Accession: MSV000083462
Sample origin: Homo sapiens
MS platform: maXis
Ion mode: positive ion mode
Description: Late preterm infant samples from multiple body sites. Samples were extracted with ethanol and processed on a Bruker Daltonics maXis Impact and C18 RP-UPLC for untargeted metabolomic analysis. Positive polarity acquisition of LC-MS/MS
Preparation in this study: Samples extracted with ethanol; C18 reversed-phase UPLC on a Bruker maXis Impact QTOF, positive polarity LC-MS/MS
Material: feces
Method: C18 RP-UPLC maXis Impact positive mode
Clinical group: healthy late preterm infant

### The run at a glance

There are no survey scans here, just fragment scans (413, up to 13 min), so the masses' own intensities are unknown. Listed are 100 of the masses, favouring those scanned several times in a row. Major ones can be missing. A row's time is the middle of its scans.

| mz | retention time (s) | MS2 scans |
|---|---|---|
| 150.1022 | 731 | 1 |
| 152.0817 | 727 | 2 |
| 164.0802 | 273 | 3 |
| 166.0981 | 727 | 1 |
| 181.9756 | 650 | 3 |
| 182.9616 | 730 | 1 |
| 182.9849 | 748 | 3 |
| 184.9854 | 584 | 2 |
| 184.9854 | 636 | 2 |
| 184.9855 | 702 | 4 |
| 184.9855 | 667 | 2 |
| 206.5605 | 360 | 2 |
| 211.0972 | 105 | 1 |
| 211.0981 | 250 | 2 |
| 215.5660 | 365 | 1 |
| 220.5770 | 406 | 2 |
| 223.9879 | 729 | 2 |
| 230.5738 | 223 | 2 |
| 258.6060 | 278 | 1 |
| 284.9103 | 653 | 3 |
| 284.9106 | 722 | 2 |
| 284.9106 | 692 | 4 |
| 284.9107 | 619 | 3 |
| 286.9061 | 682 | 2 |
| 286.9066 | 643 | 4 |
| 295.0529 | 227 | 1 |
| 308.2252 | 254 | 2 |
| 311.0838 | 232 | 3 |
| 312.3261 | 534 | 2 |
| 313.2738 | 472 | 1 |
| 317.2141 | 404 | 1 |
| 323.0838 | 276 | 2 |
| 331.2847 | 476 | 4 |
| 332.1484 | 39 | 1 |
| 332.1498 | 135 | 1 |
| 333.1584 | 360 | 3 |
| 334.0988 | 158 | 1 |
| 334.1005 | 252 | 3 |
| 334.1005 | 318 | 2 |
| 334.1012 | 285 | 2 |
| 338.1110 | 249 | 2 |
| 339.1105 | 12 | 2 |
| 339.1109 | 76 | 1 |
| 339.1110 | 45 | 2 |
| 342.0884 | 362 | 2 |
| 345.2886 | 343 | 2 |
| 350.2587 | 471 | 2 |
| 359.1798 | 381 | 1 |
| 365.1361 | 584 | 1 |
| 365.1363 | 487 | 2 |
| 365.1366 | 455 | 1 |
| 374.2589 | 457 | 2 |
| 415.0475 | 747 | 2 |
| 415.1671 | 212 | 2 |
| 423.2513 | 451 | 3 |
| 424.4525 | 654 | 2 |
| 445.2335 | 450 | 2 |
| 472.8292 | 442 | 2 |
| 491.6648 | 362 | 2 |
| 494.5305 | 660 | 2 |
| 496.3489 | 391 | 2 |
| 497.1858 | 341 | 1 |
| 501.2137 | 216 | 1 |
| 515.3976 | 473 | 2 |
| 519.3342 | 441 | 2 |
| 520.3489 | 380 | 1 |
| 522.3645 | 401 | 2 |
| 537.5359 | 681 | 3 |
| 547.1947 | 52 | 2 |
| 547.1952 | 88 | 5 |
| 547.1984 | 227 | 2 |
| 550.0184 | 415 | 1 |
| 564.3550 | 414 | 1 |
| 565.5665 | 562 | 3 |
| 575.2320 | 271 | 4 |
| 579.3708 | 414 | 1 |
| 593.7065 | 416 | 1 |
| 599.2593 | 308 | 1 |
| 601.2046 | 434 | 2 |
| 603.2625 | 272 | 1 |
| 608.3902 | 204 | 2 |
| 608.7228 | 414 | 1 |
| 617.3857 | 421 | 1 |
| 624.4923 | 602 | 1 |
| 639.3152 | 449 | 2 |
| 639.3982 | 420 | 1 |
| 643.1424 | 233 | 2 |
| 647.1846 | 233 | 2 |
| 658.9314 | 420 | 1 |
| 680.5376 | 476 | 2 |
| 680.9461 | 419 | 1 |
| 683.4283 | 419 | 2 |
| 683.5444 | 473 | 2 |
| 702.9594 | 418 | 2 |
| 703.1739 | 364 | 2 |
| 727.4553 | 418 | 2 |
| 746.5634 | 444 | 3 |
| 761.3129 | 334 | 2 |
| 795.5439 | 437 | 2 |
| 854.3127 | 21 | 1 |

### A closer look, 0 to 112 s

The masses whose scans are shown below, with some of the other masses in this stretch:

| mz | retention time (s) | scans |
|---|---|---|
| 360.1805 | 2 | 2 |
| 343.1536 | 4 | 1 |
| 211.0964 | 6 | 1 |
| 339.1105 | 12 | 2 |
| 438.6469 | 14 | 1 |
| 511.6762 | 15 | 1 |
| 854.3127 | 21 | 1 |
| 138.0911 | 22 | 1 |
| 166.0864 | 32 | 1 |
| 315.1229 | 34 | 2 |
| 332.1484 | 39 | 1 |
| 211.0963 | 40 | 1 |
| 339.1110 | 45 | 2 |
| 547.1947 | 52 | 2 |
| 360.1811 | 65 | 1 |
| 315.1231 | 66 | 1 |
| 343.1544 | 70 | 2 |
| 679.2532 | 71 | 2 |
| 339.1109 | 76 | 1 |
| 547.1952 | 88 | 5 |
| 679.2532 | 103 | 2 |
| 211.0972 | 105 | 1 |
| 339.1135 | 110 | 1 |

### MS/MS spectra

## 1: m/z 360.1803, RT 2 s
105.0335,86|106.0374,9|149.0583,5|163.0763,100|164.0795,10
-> Tentatively Di(propylene glycol) dibenzoate, CC(COCC(C)OC(=O)c1ccccc1)OC(=O)c1ccccc1 (C20H22O5, [M+NH4]+). (p = 0.63). Class: Benzene and substituted derivatives.
Peak assignments: 105.0335 C7H5O+; 149.0583 C9H9O2+; 163.0763 C10H11O2+
Structure candidates for C20H22O5 [M+NH4]+, most likely first: Di(propylene glycol) dibenzoate, CC(COCC(C)OC(=O)c1ccccc1)OC(=O)c1ccccc1 (0.63); 2-(2-benzoyloxypropoxy)propyl benzoate, CC(COC(=O)c1ccccc1)OCC(C)OC(=O)c1ccccc1 (0.14); 2-(1-benzoyloxypropan-2-yloxy)propyl benzoate, CC(COC(=O)c1ccccc1)OC(C)COC(=O)c1ccccc1 (0.06); 3-(3-benzoyloxypropoxy)propyl benzoate, O=C(OCCCOCCCOC(=O)c1ccccc1)c1ccccc1 (0.04); something else (0.13)

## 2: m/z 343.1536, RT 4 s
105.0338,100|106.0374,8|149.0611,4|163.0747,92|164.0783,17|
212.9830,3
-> Tentatively Di(propylene glycol) dibenzoate, CC(COCC(C)OC(=O)c1ccccc1)OC(=O)c1ccccc1 (C20H22O5, [M+H]+). (p = 0.61). Class: Benzene and substituted derivatives.
Peak assignments: 105.0338 C7H5O+; 163.0747 C10H11O2+
Structure candidates for C20H22O5 [M+H]+, most likely first: Di(propylene glycol) dibenzoate, CC(COCC(C)OC(=O)c1ccccc1)OC(=O)c1ccccc1 (0.61); 2-(2-benzoyloxypropoxy)propyl benzoate, CC(COC(=O)c1ccccc1)OCC(C)OC(=O)c1ccccc1 (0.11); 3-(3-benzoyloxypropoxy)propyl benzoate, O=C(OCCCOCCCOC(=O)c1ccccc1)c1ccccc1 (0.10); 2-(1-benzoyloxypropan-2-yloxy)propyl benzoate, CC(COC(=O)c1ccccc1)OC(C)COC(=O)c1ccccc1 (0.09); something else (0.09)

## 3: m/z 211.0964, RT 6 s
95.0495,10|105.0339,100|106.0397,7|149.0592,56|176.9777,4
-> [M+H]+ of C11H14O4, probably 2-(2-Hydroxyethoxy)ethyl benzoate, O=C(OCCOCCO)c1ccccc1. (p = 0.75). Class: Benzene and substituted derivatives.
Peak assignments: 95.0495 C6H7O+; 105.0339 C7H5O+ benzoyl; 149.0592 C9H9O2+ loss of C2H6O2
Structure candidates for C11H14O4 [M+H]+, most likely first: 2-(2-Hydroxyethoxy)ethyl benzoate, O=C(OCCOCCO)c1ccccc1 (0.75); something else (0.25)

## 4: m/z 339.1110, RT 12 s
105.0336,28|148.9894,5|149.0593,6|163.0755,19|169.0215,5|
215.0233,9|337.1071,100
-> Tentatively Diethylene glycol dibenzoate, O=C(OCCOCCOC(=O)c1ccccc1)c1ccccc1 (C18H18O5, [M+Na]+). The selected precursor is its M+2 isotope peak. (p = 0.68)

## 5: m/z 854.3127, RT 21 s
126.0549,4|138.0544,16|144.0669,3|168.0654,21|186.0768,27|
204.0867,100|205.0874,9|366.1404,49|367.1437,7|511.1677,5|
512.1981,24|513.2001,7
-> Likely formula C32H55NO25 ([M+H]+, ion C32H56NO25+). (p = 0.99).
Peak assignments: 126.0549 C6H8NO2+; 138.0544 C7H8NO2+; 168.0654 C8H10NO3+; 186.0768 C8H12NO4+; 204.0867 C8H14NO5+; 366.1404 C14H24NO10+; 511.1677 C20H31O15+; 512.1981 C20H34NO14+
Structure candidates for C32H55NO25 [M+H]+, most likely first: CC(=O)NC1C(OC2C(CO)OC(OC3C(CO)OC(O)C(O)C3O)C(O)C2O)OC(CO)C(OC2OC(CO)C(O)C(O)C2O)C1OC1OC(C)C(O)C(O)C1O (0.06); Glycan LNFP III, CC(=O)NC1C(OC2C(O)C(CO)OC(OC3C(CO)OC(O)C(O)C3O)C2O)OC(CO)C(OC2OC(CO)C(O)C(O)C2O)C1OC1OC(C)C(O)C(O)C1O (0.05); Glycan LNFP I, CC(=O)NC1C(OC2C(O)C(CO)OC(OC3C(CO)OC(O)C(O)C3O)C2O)OC(CO)C(O)C1OC1OC(CO)C(O)C(O)C1OC1OC(C)C(O)C(O)C1O (0.05); Lacto-N-fucopentaose-2, CC(=O)NC1C(OC2C(O)C(CO)OC(OC(C(O)CO)C(O)C(O)C=O)C2O)OC(CO)C(OC2OC(C)C(O)C(O)C2O)C1OC1OC(CO)C(O)C(O)C1O (0.04); CC(=O)NC1C(OC2C(O)C(CO)OC(OC3C(CO)OC(O)C(O)C3O)C2O)OC(CO)C(OC2OC(C)C(O)C(O)C2O)C1OC1OC(CO)C(O)C(O)C1O (0.04); something else (0.76)

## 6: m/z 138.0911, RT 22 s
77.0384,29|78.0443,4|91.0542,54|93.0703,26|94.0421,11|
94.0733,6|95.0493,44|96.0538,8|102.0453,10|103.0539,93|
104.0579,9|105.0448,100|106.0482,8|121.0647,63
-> Composition C8H12NO+; not identified further. (p = 1.00). Class: Benzene and substituted derivatives.
Peak assignments: 77.0384 C6H5+ loss of C2H7NO; 91.0542 C7H7+ loss of CH5NO; 93.0703 C7H9+ loss of CH3NO; 95.0493 C6H7O+ loss of C2H5N; 103.0539 C8H7+ loss of H2O + NH3; 121.0647 C8H9O+ loss of NH3

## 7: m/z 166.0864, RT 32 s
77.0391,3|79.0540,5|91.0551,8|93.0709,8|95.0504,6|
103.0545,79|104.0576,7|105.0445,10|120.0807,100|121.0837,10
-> Phenylalanine, C9H11NO2, [M+H]+, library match (level 2). SMILES NC(Cc1ccccc1)C(=O)O. Compound class: Organic acids and derivatives / Carboxylic acids and derivatives.
Peak assignments: 79.0540 C6H7+ loss of C3H5NO2; 91.0551 C7H7+ benzyl/tropylium; 93.0709 C7H9+ loss of C2H3NO2; 95.0504 C6H7O+ loss of C3H5NO; 103.0545 C8H7+ loss of CH5NO2; 120.0807 C8H10N+ phenylalanine immonium

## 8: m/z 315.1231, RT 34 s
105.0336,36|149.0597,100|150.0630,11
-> Tentatively Diethylene glycol dibenzoate, O=C(OCCOCCOC(=O)c1ccccc1)c1ccccc1 (C18H18O5, [M+H]+). (p = 0.56).
Peak assignments: 105.0336 C7H5O+; 149.0597 C9H9O2+
Structure candidates for C18H18O5 [M+H]+, most likely first: Diethylene glycol dibenzoate, O=C(OCCOCCOC(=O)c1ccccc1)c1ccccc1 (0.56); something else (0.44)

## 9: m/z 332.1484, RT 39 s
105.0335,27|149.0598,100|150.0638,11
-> Diethylene glycol dibenzoate, O=C(OCCOCCOC(=O)c1ccccc1)c1ccccc1; C18H18O5, [M+NH4]+. No standard was run. (p = 0.97).
Peak assignments: 105.0335 C7H5O+ benzoyl; 149.0598 C9H9O2+
Structure candidates for C18H18O5 [M+NH4]+, most likely first: Diethylene glycol dibenzoate, O=C(OCCOCCOC(=O)c1ccccc1)c1ccccc1 (0.97); something else (0.03)

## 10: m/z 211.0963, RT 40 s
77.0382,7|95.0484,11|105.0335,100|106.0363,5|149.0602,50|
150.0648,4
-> [M+H]+ of C11H14O4, probably 2-(2-Hydroxyethoxy)ethyl benzoate, O=C(OCCOCCO)c1ccccc1. (p = 0.75). Class: Benzene and substituted derivatives.
Peak assignments: 77.0382 C6H5+ phenyl; 95.0484 C6H7O+; 105.0335 C7H5O+ benzoyl; 149.0602 C9H9O2+ loss of C2H6O2
Structure candidates for C11H14O4 [M+H]+, most likely first: 2-(2-Hydroxyethoxy)ethyl benzoate, O=C(OCCOCCO)c1ccccc1 (0.75); something else (0.25)

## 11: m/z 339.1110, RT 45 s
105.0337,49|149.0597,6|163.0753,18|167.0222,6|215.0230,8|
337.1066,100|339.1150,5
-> [M+Na]+ of C18H18O5, probably Diethylene glycol dibenzoate, O=C(OCCOCCOC(=O)c1ccccc1)c1ccccc1. The selected precursor is its M+2 isotope peak. (p = 0.73)

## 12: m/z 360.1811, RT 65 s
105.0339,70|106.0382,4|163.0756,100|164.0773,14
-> Tentatively Di(propylene glycol) dibenzoate, CC(COCC(C)OC(=O)c1ccccc1)OC(=O)c1ccccc1 (C20H22O5, [M+NH4]+). (p = 0.63). Class: Benzene and substituted derivatives.
Peak assignments: 105.0339 C7H5O+; 163.0756 C10H11O2+
Structure candidates for C20H22O5 [M+NH4]+, most likely first: Di(propylene glycol) dibenzoate, CC(COCC(C)OC(=O)c1ccccc1)OC(=O)c1ccccc1 (0.63); 2-(2-benzoyloxypropoxy)propyl benzoate, CC(COC(=O)c1ccccc1)OCC(C)OC(=O)c1ccccc1 (0.14); 2-(1-benzoyloxypropan-2-yloxy)propyl benzoate, CC(COC(=O)c1ccccc1)OC(C)COC(=O)c1ccccc1 (0.06); 3-(3-benzoyloxypropoxy)propyl benzoate, O=C(OCCCOCCCOC(=O)c1ccccc1)c1ccccc1 (0.04); something else (0.13)

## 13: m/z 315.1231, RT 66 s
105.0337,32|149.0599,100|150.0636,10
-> Tentatively Diethylene glycol dibenzoate, O=C(OCCOCCOC(=O)c1ccccc1)c1ccccc1 (C18H18O5, [M+H]+). (p = 0.56).
Peak assignments: 105.0337 C7H5O+; 149.0599 C9H9O2+
Structure candidates for C18H18O5 [M+H]+, most likely first: Diethylene glycol dibenzoate, O=C(OCCOCCOC(=O)c1ccccc1)c1ccccc1 (0.56); something else (0.44)

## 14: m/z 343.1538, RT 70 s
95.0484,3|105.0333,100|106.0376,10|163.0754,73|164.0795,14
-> Tentatively Di(propylene glycol) dibenzoate, CC(COCC(C)OC(=O)c1ccccc1)OC(=O)c1ccccc1 (C20H22O5, [M+H]+). (p = 0.61). Class: Benzene and substituted derivatives.
Peak assignments: 105.0333 C7H5O+; 163.0754 C10H11O2+
Structure candidates for C20H22O5 [M+H]+, most likely first: Di(propylene glycol) dibenzoate, CC(COCC(C)OC(=O)c1ccccc1)OC(=O)c1ccccc1 (0.61); 2-(2-benzoyloxypropoxy)propyl benzoate, CC(COC(=O)c1ccccc1)OCC(C)OC(=O)c1ccccc1 (0.11); 3-(3-benzoyloxypropoxy)propyl benzoate, O=C(OCCCOCCCOC(=O)c1ccccc1)c1ccccc1 (0.10); 2-(1-benzoyloxypropan-2-yloxy)propyl benzoate, CC(COC(=O)c1ccccc1)OC(C)COC(=O)c1ccccc1 (0.09); something else (0.09)

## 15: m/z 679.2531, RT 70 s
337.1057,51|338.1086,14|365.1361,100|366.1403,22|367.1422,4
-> Tentative formulas, best first: C40H39O10+, score 0.18. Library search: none.

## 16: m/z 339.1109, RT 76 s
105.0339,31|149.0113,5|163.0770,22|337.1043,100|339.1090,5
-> Tentatively Diethylene glycol dibenzoate, O=C(OCCOCCOC(=O)c1ccccc1)c1ccccc1 (C18H18O5, [M+Na]+). The selected precursor is its M+2 isotope peak. (p = 0.66)

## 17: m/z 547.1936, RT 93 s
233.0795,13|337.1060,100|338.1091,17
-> Tentative formulas, best first: C29H32NaO9+, score 0.19; C26H31N2O11+, score 0.11. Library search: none.

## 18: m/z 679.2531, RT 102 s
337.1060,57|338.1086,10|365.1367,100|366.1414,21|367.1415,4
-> Tentative formulas, best first: C40H39O10+, score 0.17. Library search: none.

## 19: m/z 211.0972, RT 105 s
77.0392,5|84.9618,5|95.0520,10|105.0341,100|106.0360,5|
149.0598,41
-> [M+H]+ of C11H14O4, probably 2-(2-Hydroxyethoxy)ethyl benzoate, O=C(OCCOCCO)c1ccccc1. (p = 0.74). Class: Benzene and substituted derivatives.
Peak assignments: 77.0392 C6H5+ phenyl; 105.0341 C7H5O+ benzoyl; 149.0598 C9H9O2+ loss of C2H6O2
Structure candidates for C11H14O4 [M+H]+, most likely first: 2-(2-Hydroxyethoxy)ethyl benzoate, O=C(OCCOCCO)c1ccccc1 (0.74); something else (0.26)

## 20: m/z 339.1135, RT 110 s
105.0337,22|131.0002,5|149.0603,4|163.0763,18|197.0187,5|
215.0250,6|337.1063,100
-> Tentatively Diethylene glycol dibenzoate, O=C(OCCOCCOC(=O)c1ccccc1)c1ccccc1 (C18H18O5, [M+Na]+). The selected precursor is its M+2 isotope peak. (p = 0.68)

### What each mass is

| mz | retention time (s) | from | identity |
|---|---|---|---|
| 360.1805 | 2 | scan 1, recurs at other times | tentatively Di(propylene glycol) dibenzoate, C20H22O5 [M+NH4]+, usually a lab contaminant (perhaps background, or a peak's tail) |
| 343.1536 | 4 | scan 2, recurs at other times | tentatively Di(propylene glycol) dibenzoate, C20H22O5 [M+H]+, usually a lab contaminant (perhaps background, or a peak's tail) |
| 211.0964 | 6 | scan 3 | likely 2-(2-Hydroxyethoxy)ethyl benzoate, C11H14O4 [M+H]+, usually a lab contaminant |
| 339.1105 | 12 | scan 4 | perhaps an isotope peak of C18H18NaO5+ |
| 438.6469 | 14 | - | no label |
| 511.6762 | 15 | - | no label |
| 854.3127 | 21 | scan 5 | probably C32H55NO25 [M+H]+ |
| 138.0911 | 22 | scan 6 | C8H12NO+ |
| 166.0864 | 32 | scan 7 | putatively Phenylalanine, C9H11NO2 [M+H]+ |
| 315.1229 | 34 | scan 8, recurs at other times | tentatively Diethylene glycol dibenzoate, C18H18O5 [M+H]+, usually a lab contaminant (perhaps background, or a peak's tail) |
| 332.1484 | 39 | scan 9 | Diethylene glycol dibenzoate, C18H18O5 [M+NH4]+, usually a lab contaminant |
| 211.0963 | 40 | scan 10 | likely 2-(2-Hydroxyethoxy)ethyl benzoate, C11H14O4 [M+H]+, usually a lab contaminant |
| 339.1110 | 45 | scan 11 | perhaps an isotope peak of C18H18NaO5+ |
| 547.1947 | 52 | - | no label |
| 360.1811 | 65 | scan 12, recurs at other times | tentatively Di(propylene glycol) dibenzoate, C20H22O5 [M+NH4]+, usually a lab contaminant (perhaps background, or a peak's tail) |
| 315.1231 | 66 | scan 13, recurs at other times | tentatively Diethylene glycol dibenzoate, C18H18O5 [M+H]+, usually a lab contaminant (perhaps background, or a peak's tail) |
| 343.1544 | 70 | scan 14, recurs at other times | tentatively Di(propylene glycol) dibenzoate, C20H22O5 [M+H]+, usually a lab contaminant (perhaps background, or a peak's tail) |
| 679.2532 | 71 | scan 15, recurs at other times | no label (perhaps background, or a peak's tail) |
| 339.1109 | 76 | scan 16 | perhaps an isotope peak of C18H18NaO5+ |
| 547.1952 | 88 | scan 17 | no label |
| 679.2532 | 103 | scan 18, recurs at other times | no label (perhaps background, or a peak's tail) |
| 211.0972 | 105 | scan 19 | likely 2-(2-Hydroxyethoxy)ethyl benzoate, C11H14O4 [M+H]+, usually a lab contaminant |
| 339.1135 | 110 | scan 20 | perhaps an isotope peak of C18H18NaO5+ |